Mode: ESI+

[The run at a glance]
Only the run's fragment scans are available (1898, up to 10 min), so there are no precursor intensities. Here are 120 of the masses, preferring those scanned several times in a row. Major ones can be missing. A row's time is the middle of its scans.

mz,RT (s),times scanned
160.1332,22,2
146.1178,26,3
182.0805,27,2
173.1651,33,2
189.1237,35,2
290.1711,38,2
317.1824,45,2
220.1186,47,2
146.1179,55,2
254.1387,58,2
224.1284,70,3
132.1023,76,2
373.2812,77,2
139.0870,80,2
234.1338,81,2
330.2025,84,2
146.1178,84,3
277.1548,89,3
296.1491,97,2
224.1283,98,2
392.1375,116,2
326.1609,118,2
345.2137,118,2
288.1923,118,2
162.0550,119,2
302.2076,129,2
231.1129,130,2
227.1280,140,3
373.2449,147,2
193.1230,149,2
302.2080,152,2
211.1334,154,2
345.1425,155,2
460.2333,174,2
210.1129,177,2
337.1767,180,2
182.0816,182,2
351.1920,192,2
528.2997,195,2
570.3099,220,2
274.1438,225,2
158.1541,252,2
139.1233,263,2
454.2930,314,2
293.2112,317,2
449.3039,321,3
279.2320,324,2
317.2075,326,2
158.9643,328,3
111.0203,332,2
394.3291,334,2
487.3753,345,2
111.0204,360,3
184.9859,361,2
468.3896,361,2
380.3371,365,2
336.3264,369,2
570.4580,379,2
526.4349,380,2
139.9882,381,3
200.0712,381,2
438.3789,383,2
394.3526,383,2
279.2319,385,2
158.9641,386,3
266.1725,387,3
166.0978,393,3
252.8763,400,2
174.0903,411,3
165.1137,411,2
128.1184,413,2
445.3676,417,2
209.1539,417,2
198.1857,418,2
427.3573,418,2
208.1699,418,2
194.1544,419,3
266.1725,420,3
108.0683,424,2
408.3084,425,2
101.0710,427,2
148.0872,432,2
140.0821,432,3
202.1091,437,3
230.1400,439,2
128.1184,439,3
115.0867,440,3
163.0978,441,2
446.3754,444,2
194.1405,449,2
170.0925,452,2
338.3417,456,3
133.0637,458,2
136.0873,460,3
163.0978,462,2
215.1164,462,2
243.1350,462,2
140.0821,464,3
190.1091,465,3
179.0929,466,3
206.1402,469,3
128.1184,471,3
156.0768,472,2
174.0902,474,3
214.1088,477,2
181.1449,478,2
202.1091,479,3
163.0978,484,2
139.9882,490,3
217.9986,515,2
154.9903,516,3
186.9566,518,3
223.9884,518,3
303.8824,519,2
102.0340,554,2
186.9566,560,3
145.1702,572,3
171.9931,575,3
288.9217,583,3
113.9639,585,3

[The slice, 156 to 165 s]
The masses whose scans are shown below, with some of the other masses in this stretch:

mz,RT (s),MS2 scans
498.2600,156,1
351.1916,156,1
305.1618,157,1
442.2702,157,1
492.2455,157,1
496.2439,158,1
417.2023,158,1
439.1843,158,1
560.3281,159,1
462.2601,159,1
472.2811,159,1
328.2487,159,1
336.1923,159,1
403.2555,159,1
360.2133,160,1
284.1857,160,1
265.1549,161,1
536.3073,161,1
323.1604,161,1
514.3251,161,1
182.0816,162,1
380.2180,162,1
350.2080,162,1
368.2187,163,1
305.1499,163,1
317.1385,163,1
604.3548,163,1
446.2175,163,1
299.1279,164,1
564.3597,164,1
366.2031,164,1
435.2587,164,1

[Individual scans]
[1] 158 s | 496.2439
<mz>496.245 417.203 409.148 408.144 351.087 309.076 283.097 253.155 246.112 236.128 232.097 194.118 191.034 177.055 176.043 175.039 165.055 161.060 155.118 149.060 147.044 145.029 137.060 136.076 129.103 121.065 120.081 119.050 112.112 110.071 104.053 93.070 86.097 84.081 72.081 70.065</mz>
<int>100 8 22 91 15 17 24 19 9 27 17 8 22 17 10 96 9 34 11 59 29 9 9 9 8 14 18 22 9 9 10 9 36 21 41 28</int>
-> C27H34N3O6+; most likely C27H33N3O6 as [M+H]+. No structure assigned. Confidence 0.91.
Annotated peaks: m/z 496.245 C27H34N3O6+ precursor; m/z 417.203 C22H29N2O6+; m/z 408.144 C23H22NO6+; m/z 351.087 C20H15O6+; m/z 309.076 C18H13O5+; m/z 283.097 C17H15O4+; m/z 253.155 C13H21N2O3+; m/z 246.112 C14H16NO3+; m/z 236.128 C13H18NO3+; m/z 232.097 C13H14NO3+; m/z 194.118 C11H16NO2+; m/z 191.034 C10H7O4+; m/z 177.055 C10H9O3+; m/z 175.039 C10H7O3+; m/z 165.055 C9H9O3+; m/z 161.060 C10H9O2+; m/z 155.118 C8H15N2O+; m/z 149.060 C9H9O2+; m/z 147.044 C9H7O2+; m/z 145.029 C9H5O2+; m/z 137.060 C8H9O2+; m/z 136.076 C8H10NO+; m/z 129.103 C6H13N2O+; m/z 121.065 C8H9O+; m/z 120.081 C8H10N+; m/z 119.050 C8H7O+; m/z 112.112 C7H14N+; m/z 110.071 C5H8N3+; m/z 93.070 C7H9+; m/z 86.097 C5H12N+; m/z 84.081 C5H10N+; m/z 72.081 C4H10N+; m/z 70.065 C4H8N+
Structure candidates for C27H33N3O6 [M+H]+, most likely first: COc1c2ccc(c1OC)Oc1cc(ccc1O)C=CC(=O)NCCCNCCCCNC(=O)C=C2 0.09; COc1ccc2cc1Oc1cc(cc(OC)c1O)C=CC(=O)NCCCCNCCCNC(=O)C=C2 0.06; COc1cc2ccc1Oc1cc(cc(OC)c1O)C=CC(=O)NCCCCNCCCNC(=O)C=C2 (in silico) 0.04; COc1cc2ccc1Oc1cc(cc(OC)c1O)C=CC(=O)NCCCNCCCCNC(=O)C=C2 (in silico) 0.03; other 0.78

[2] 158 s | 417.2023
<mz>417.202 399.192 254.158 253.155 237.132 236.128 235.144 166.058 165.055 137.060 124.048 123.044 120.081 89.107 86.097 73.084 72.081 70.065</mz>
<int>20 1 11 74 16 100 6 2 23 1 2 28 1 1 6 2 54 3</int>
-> Ion formula C22H29N2O6+; adduct and structure open. Confidence 1.00. Class: Phenols.
Annotated peaks: m/z 417.202 C22H29N2O6+ precursor; m/z 253.155 C13H21N2O3+; m/z 236.128 C13H18NO3+; m/z 235.144 C13H19N2O2+; m/z 165.055 C9H9O3+; m/z 123.044 C7H7O2+; m/z 86.097 C5H12N+; m/z 72.081 C4H10N+

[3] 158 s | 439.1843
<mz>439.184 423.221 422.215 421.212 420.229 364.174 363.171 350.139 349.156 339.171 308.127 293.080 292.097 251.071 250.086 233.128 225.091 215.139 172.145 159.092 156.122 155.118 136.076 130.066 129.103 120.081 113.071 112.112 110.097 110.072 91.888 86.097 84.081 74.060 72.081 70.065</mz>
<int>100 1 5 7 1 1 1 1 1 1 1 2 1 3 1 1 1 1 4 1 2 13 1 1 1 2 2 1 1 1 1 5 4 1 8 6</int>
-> C22H28N2NaO6+; most likely C22H28N2O6 as [M+Na]+. No structure assigned. Confidence 0.93. Class: Phenols. Another ion of the same compound would help confirm this.
Annotated peaks: m/z 439.184 C22H28N2NaO6+ precursor; m/z 363.171 C22H23N2O3+; m/z 350.139 C21H20NO4+; m/z 349.156 C21H21N2O3+; m/z 339.171 C20H23N2O3+; m/z 251.071 C16H11O3+; m/z 250.086 C16H12NO2+; m/z 233.128 C13H17N2O2+; m/z 225.091 C15H13O2+; m/z 215.139 C10H19N2O3+; m/z 159.092 C10H11N2+; m/z 155.118 C8H15N2O+; m/z 136.076 C8H10NO+; m/z 130.066 C9H8N+; m/z 129.103 C6H13N2O+; m/z 120.081 C8H10N+; m/z 113.071 C5H9N2O+; m/z 112.112 C7H14N+; m/z 110.097 C7H12N+; m/z 86.097 C5H12N+; m/z 84.081 C5H10N+; m/z 74.060 C3H8NO+; m/z 72.081 C4H10N+; m/z 70.065 C4H8N+

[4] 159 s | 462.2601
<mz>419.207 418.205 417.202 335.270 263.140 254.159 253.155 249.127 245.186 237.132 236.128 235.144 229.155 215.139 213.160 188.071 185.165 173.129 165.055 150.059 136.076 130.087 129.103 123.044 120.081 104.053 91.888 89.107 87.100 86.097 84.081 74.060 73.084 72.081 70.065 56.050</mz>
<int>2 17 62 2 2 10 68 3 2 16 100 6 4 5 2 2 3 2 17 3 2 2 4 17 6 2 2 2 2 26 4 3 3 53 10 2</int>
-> Best ion formula, uncertain: C24H36N3O6+. Confidence 0.63.
Annotated peaks: m/z 417.202 C22H29N2O6+; m/z 253.155 C13H21N2O3+; m/z 236.128 C13H18NO3+; m/z 235.144 C13H19N2O2+; m/z 215.139 C10H19N2O3+; m/z 165.055 C9H9O3+; m/z 123.044 C7H7O2+; m/z 120.081 C8H10N+; m/z 86.097 C5H12N+; m/z 84.081 C5H10N+; m/z 72.081 C4H10N+; m/z 70.065 C4H8N+

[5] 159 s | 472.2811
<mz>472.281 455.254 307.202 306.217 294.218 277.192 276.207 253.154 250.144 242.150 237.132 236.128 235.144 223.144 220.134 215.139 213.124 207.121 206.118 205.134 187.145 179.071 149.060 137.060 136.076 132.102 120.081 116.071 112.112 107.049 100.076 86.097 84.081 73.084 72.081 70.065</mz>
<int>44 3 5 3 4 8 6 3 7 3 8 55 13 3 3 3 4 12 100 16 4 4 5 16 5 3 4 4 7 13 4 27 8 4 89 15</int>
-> C26H38N3O5+; most likely C26H37N3O5 as [M+H]+. No structure assigned. Confidence 0.93. Class: Phenols.
Annotated peaks: m/z 472.281 C26H38N3O5+ precursor; m/z 307.202 C17H27N2O3+; m/z 294.218 C16H28N3O2+; m/z 277.192 C16H25N2O2+; m/z 276.207 C16H26N3O+; m/z 250.144 C14H20NO3+; m/z 236.128 C13H18NO3+; m/z 235.144 C13H19N2O2+; m/z 213.124 C10H17N2O3+; m/z 206.118 C12H16NO2+; m/z 205.134 C12H17N2O+; m/z 187.145 C9H19N2O2+; m/z 179.071 C10H11O3+; m/z 149.060 C9H9O2+; m/z 137.060 C8H9O2+; m/z 136.076 C8H10NO+; m/z 112.112 C7H14N+; m/z 107.049 C7H7O+; m/z 100.076 C5H10NO+; m/z 86.097 C5H12N+; m/z 84.081 C5H10N+; m/z 72.081 C4H10N+; m/z 70.065 C4H8N+
Structure candidates for C26H37N3O5 [M+H]+, most likely first: COc1cc(CCC(=O)NCCCN(CCCCN)C(=O)CCc2ccc(O)cc2)ccc1O (in silico) 0.12; COc1cc(CCC(=O)N(CCCCN)CCCNC(=O)CCc2ccc(O)cc2)ccc1O (in silico) 0.05; other 0.83

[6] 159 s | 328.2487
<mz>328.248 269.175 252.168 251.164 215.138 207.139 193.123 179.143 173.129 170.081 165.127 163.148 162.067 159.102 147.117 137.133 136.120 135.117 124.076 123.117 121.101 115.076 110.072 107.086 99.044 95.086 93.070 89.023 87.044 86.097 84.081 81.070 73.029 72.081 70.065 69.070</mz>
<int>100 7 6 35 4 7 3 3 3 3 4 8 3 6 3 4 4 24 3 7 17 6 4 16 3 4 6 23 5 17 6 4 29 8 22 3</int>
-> Best ion formula, uncertain: C18H34NO4+. Confidence 0.87.
Annotated peaks: m/z 328.248 C18H34NO4+ precursor; m/z 269.175 C15H25O4+; m/z 251.164 C15H23O3+; m/z 179.143 C12H19O+; m/z 170.081 C8H12NO3+; m/z 165.127 C11H17O+; m/z 163.148 C12H19+; m/z 159.102 C8H15O3+; m/z 147.117 C11H15+; m/z 137.133 C10H17+; m/z 135.117 C10H15+; m/z 124.076 C7H10NO+; m/z 123.117 C9H15+; m/z 121.101 C9H13+; m/z 115.076 C6H11O2+; m/z 107.086 C8H11+; m/z 99.044 C5H7O2+; m/z 95.086 C7H11+; m/z 93.070 C7H9+; m/z 89.023 C3H5O3+; m/z 87.044 C4H7O2+; m/z 86.097 C5H12N+; m/z 84.081 C5H10N+; m/z 81.070 C6H9+; m/z 73.029 C3H5O2+; m/z 72.081 C4H10N+; m/z 70.065 C4H8N+; m/z 69.070 C5H9+

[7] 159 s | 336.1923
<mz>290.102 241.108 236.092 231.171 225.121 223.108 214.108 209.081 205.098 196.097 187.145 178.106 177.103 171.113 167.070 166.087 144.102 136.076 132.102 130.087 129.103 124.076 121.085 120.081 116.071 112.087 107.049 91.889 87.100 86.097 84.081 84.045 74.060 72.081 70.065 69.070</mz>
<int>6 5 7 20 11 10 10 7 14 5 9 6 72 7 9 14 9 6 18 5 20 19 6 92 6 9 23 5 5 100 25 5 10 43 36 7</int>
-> [M+H]+ of C17H25N3O4; a weak lead is Leu-Gly-Phe, CC(C)CC(N)C(=O)NCC(=O)NC(Cc1ccccc1)C(=O)O or something close to it. Confidence 0.51.
Annotated peaks: m/z 236.092 C12H14NO4+; m/z 231.171 C11H23N2O3+; m/z 223.108 C11H15N2O3+; m/z 214.108 C10H16NO4+; m/z 209.081 C11H13O4+; m/z 205.098 C11H13N2O2+; m/z 196.097 C10H14NO3+; m/z 187.145 C9H19N2O2+; m/z 177.103 C10H13N2O+; m/z 171.113 C8H15N2O2+; m/z 167.070 C9H11O3+; m/z 166.087 C9H12NO2+; m/z 144.102 C7H14NO2+; m/z 136.076 C8H10NO+; m/z 132.102 C6H14NO2+; m/z 130.087 C6H12NO2+; m/z 129.103 C6H13N2O+; m/z 124.076 C7H10NO+; m/z 120.081 C8H10N+; m/z 116.071 C5H10NO2+; m/z 112.087 C5H10N3+; m/z 107.049 C7H7O+; m/z 86.097 C5H12N+; m/z 84.081 C5H10N+; m/z 84.045 C4H6NO+; m/z 74.060 C3H8NO+; m/z 72.081 C4H10N+; m/z 70.065 C4H8N+; m/z 69.070 C5H9+
Structure candidates for C17H25N3O4 [M+H]+, most likely first: Leu-Gly-Phe, CC(C)CC(N)C(=O)NCC(=O)NC(Cc1ccccc1)C(=O)O 0.14; Ile-Gly-Phe, CCC(C)C(N)C(=O)NCC(=O)NC(Cc1ccccc1)C(=O)O 0.06; Gly-Leu-Phe, CC(C)CC(NC(=O)CN)C(=O)NC(Cc1ccccc1)C(=O)O 0.05; other 0.75

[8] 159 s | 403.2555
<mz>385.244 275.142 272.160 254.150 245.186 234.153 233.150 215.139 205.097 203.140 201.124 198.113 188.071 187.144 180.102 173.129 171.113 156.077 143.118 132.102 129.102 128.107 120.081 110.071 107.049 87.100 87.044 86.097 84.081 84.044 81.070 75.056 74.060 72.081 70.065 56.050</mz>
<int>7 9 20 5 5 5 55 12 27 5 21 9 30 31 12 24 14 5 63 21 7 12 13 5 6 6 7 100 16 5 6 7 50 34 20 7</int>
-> C18H35N4O6+; most likely C18H34N4O6 as [M+H]+. No structure assigned. Confidence 0.95. Class: Polypeptides.
Annotated peaks: m/z 385.244 C18H33N4O5+; m/z 272.160 C12H22N3O4+; m/z 254.150 C12H20N3O3+; m/z 245.186 C12H25N2O3+; m/z 233.150 C10H21N2O4+; m/z 215.139 C10H19N2O3+; m/z 205.097 C11H13N2O2+; m/z 203.140 C9H19N2O3+; m/z 201.124 C9H17N2O3+; m/z 198.113 C10H16NO3+; m/z 188.071 C11H10NO2+; m/z 187.144 C9H19N2O2+; m/z 180.102 C10H14NO2+; m/z 173.129 C8H17N2O2+; m/z 171.113 C8H15N2O2+; m/z 156.077 C6H10N3O2+; m/z 143.118 C7H15N2O+; m/z 132.102 C6H14NO2+; m/z 129.102 C6H13N2O+; m/z 128.107 C7H14NO+; m/z 120.081 C8H10N+; m/z 110.071 C5H8N3+; m/z 107.049 C7H7O+; m/z 87.044 C4H7O2+; m/z 86.097 C5H12N+; m/z 84.081 C5H10N+; m/z 84.044 C4H6NO+; m/z 81.070 C6H9+; m/z 75.056 C2H7N2O+; m/z 74.060 C3H8NO+; m/z 72.081 C4H10N+; m/z 70.065 C4H8N+; m/z 56.050 C3H6N+

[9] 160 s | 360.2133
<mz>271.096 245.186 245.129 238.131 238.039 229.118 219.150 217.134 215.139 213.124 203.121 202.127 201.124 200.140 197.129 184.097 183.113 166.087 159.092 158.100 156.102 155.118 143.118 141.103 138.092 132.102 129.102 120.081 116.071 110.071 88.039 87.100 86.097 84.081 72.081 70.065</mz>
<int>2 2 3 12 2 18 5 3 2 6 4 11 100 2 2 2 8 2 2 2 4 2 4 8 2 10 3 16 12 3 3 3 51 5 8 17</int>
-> C16H30N3O6+; most likely C16H29N3O6 as [M+H]+. No structure assigned. Confidence 0.95. Class: Polypeptides.
Annotated peaks: m/z 238.131 C12H18N2O3+•; m/z 229.118 C10H17N2O4+; m/z 219.150 C13H19N2O+; m/z 213.124 C10H17N2O3+; m/z 201.124 C9H17N2O3+; m/z 183.113 C9H15N2O2+; m/z 156.102 C8H14NO2+; m/z 143.118 C7H15N2O+; m/z 141.103 C7H13N2O+; m/z 132.102 C6H14NO2+; m/z 120.081 C8H10N+; m/z 116.071 C5H10NO2+; m/z 86.097 C5H12N+; m/z 84.081 C5H10N+; m/z 72.081 C4H10N+; m/z 70.065 C4H8N+
Structure candidates for C16H29N3O6 [M+H]+, most likely first: Asp-Ile-Ile, CCC(C)C(NC(=O)C(NC(=O)C(N)CC(=O)O)C(C)CC)C(=O)O 0.11; Asp-Leu-Ile, CCC(C)C(NC(=O)C(CC(C)C)NC(=O)C(N)CC(=O)O)C(=O)O 0.08; Asp-Leu-Leu, CC(C)CC(NC(=O)C(CC(C)C)NC(=O)C(N)CC(=O)O)C(=O)O 0.07; Asp-Ile-Leu, CCC(C)C(NC(=O)C(N)CC(=O)O)C(=O)NC(CC(C)C)C(=O)O 0.07; other 0.67

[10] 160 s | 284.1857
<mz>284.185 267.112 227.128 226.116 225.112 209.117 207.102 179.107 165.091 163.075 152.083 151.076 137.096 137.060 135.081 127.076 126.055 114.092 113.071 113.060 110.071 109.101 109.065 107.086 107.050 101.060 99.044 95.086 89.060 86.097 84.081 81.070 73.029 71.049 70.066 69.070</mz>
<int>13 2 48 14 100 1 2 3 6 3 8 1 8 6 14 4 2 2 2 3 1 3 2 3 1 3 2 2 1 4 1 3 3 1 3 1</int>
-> Best ion formula, uncertain: C15H26NO4+. Confidence 0.89.
Annotated peaks: m/z 284.185 C15H26NO4+ precursor; m/z 227.128 C12H19O4+; m/z 225.112 C12H17O4+; m/z 165.091 C10H13O2+; m/z 137.096 C9H13O+; m/z 137.060 C8H9O2+; m/z 135.081 C9H11O+; m/z 86.097 C5H12N+

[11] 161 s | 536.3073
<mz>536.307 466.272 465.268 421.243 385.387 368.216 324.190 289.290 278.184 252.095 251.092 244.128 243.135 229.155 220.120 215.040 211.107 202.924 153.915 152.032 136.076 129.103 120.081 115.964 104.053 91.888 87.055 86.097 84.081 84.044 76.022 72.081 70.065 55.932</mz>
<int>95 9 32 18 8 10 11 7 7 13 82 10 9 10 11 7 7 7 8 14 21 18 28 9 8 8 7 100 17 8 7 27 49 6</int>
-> Low-mass fragments fit 136.076 C8H10NO+, 129.103 C6H13N2O+, 120.081 C8H10N+, 87.055 C3H7N2O+, 86.097 C5H12N+, 84.081 C5H10N+, 84.044 C4H6NO+, 72.081 C4H10N+, 70.065 C4H8N+.

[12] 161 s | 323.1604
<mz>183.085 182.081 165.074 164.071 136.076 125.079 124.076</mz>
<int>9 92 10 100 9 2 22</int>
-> Best ion formula, uncertain: C16H23N2O5+. Confidence 0.51.
Annotated peaks: m/z 182.081 C9H12NO3+; m/z 164.071 C9H10NO2+; m/z 136.076 C8H10NO+; m/z 124.076 C7H10NO+

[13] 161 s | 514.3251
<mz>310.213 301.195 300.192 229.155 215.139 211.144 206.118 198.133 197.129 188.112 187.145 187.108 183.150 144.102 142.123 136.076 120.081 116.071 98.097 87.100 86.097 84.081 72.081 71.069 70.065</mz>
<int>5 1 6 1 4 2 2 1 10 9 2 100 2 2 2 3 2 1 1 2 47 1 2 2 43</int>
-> Best ion formula, uncertain: C24H44N5O7+. Confidence 0.67.
Annotated peaks: m/z 310.213 C16H28N3O3+; m/z 300.192 C14H26N3O4+; m/z 197.129 C10H17N2O2+; m/z 187.108 C8H15N2O3+; m/z 86.097 C5H12N+; m/z 70.065 C4H8N+

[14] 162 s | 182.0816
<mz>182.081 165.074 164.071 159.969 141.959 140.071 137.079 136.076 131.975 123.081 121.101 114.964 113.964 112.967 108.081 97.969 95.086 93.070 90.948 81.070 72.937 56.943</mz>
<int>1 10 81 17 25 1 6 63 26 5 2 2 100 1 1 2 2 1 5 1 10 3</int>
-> Best ion formula, uncertain: C9H12NO3+. Much of the strong signal is not assigned to this ion.

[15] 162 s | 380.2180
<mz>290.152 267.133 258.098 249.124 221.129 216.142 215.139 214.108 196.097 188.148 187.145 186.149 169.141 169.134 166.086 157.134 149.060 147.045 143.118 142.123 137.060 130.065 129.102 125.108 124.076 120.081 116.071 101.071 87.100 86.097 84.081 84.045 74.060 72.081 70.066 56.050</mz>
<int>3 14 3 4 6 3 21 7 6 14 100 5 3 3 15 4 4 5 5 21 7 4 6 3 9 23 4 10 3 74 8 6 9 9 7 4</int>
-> C19H30N3O5+; most likely C19H29N3O5 as [M+H]+. No structure assigned. Confidence 0.96. Class: Polypeptides.
Annotated peaks: m/z 267.133 C13H19N2O4+; m/z 221.129 C12H17N2O2+; m/z 215.139 C10H19N2O3+; m/z 214.108 C10H16NO4+; m/z 196.097 C10H14NO3+; m/z 187.145 C9H19N2O2+; m/z 186.149 C10H20NO2+; m/z 166.086 C9H12NO2+; m/z 149.060 C9H9O2+; m/z 147.045 C9H7O2+; m/z 143.118 C7H15N2O+; m/z 142.123 C8H16NO+; m/z 137.060 C8H9O2+; m/z 130.065 C9H8N+; m/z 129.102 C6H13N2O+; m/z 124.076 C7H10NO+; m/z 120.081 C8H10N+; m/z 101.071 C4H9N2O+; m/z 86.097 C5H12N+; m/z 84.081 C5H10N+; m/z 84.045 C4H6NO+; m/z 74.060 C3H8NO+; m/z 72.081 C4H10N+; m/z 70.066 C4H8N+
Structure candidates for C19H29N3O5 [M+H]+, most likely first: Thr-Ile-Phe, CCC(C)C(NC(=O)C(N)C(C)O)C(=O)NC(Cc1ccccc1)C(=O)O 0.44; Thr-Leu-Phe, CC(C)CC(NC(=O)C(N)C(C)O)C(=O)NC(Cc1ccccc1)C(=O)O 0.07; other 0.49

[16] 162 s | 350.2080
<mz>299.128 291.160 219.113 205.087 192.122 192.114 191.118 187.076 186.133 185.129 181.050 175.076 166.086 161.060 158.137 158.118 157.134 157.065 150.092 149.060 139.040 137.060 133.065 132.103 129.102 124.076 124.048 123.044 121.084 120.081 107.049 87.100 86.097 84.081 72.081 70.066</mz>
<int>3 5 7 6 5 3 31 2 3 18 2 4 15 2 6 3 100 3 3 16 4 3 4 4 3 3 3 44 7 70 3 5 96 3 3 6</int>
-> [M+H]+ of C18H27N3O4; a weak lead is Ala-Leu-Phe, CC(C)CC(NC(=O)C(C)N)C(=O)NC(Cc1ccccc1)C(=O)O or something close to it. Confidence 0.52. Class: Polypeptides.
Annotated peaks: m/z 291.160 C17H23O4+; m/z 219.113 C12H15N2O2+; m/z 205.087 C12H13O3+; m/z 191.118 C11H15N2O+; m/z 185.129 C9H17N2O2+; m/z 175.076 C11H11O2+; m/z 166.086 C9H12NO2+; m/z 157.134 C8H17N2O+; m/z 149.060 C9H9O2+; m/z 139.040 C7H7O3+; m/z 123.044 C7H7O2+; m/z 120.081 C8H10N+; m/z 86.097 C5H12N+; m/z 70.066 C4H8N+
Structure candidates for C18H27N3O4 [M+H]+, most likely first: Ala-Leu-Phe, CC(C)CC(NC(=O)C(C)N)C(=O)NC(Cc1ccccc1)C(=O)O 0.40; Ala-Ile-Phe, CCC(C)C(NC(=O)C(C)N)C(=O)NC(Cc1ccccc1)C(=O)O 0.04; Ala-Phe-Leu, CC(C)CC(NC(=O)C(Cc1ccccc1)NC(=O)C(C)N)C(=O)O 0.03; other 0.53

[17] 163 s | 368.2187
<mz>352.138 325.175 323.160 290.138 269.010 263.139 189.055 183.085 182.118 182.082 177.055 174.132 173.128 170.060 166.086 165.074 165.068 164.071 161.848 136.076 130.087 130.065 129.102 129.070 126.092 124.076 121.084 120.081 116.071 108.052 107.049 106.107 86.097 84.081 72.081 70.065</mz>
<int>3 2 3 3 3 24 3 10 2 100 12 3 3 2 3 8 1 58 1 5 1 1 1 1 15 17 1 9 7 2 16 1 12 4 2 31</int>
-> Low-mass fragments fit 126.092 C7H12NO+, 124.076 C7H10NO+, 120.081 C8H10N+, 116.071 C5H10NO2+, 107.049 C7H7O+, 86.097 C5H12N+, 70.065 C4H8N+. Formula candidates: C18H30N3O5+, score 0.14.

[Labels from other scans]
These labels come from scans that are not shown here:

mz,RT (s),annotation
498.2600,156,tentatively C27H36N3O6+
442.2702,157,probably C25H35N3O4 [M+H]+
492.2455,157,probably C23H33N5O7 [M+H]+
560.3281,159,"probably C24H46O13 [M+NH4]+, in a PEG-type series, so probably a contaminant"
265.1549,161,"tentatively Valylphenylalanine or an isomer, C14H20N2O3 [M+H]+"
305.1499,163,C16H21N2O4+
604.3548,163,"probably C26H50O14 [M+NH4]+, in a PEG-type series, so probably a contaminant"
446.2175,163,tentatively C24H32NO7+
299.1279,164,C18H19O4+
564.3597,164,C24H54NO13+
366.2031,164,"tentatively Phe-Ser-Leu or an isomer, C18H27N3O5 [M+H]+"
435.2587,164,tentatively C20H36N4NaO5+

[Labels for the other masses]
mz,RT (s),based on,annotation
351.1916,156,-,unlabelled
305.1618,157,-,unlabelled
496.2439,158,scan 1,probably C27H33N3O6 [M+H]+
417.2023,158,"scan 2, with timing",probably [M+H]+ of the molecule that gives 439.1843 (C22H28N2O6)
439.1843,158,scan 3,probably C22H28N2O6 [M+Na]+
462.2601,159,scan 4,tentatively C24H36N3O6+
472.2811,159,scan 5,probably C26H37N3O5 [M+H]+
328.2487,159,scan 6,tentatively C18H34NO4+
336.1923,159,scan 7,"tentatively Leu-Gly-Phe or an isomer, C17H25N3O4 [M+H]+"
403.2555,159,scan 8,probably C18H34N4O6 [M+H]+
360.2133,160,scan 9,probably C16H29N3O6 [M+H]+
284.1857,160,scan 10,tentatively C15H26NO4+
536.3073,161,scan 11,unlabelled
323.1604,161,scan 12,tentatively C16H23N2O5+
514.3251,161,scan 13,tentatively C24H44N5O7+
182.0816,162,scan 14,tentatively C9H12NO3+ (the spectrum may be mixed)
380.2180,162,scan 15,probably C19H29N3O5 [M+H]+
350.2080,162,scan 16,"tentatively Ala-Leu-Phe or an isomer, C18H27N3O4 [M+H]+"
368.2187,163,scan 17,unlabelled
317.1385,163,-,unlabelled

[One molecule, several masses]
- At 158 s, 2 masses probably come from one molecule, C22H28N2O6: 439.1843 [M+Na]+ and 417.2023 [M+H]+.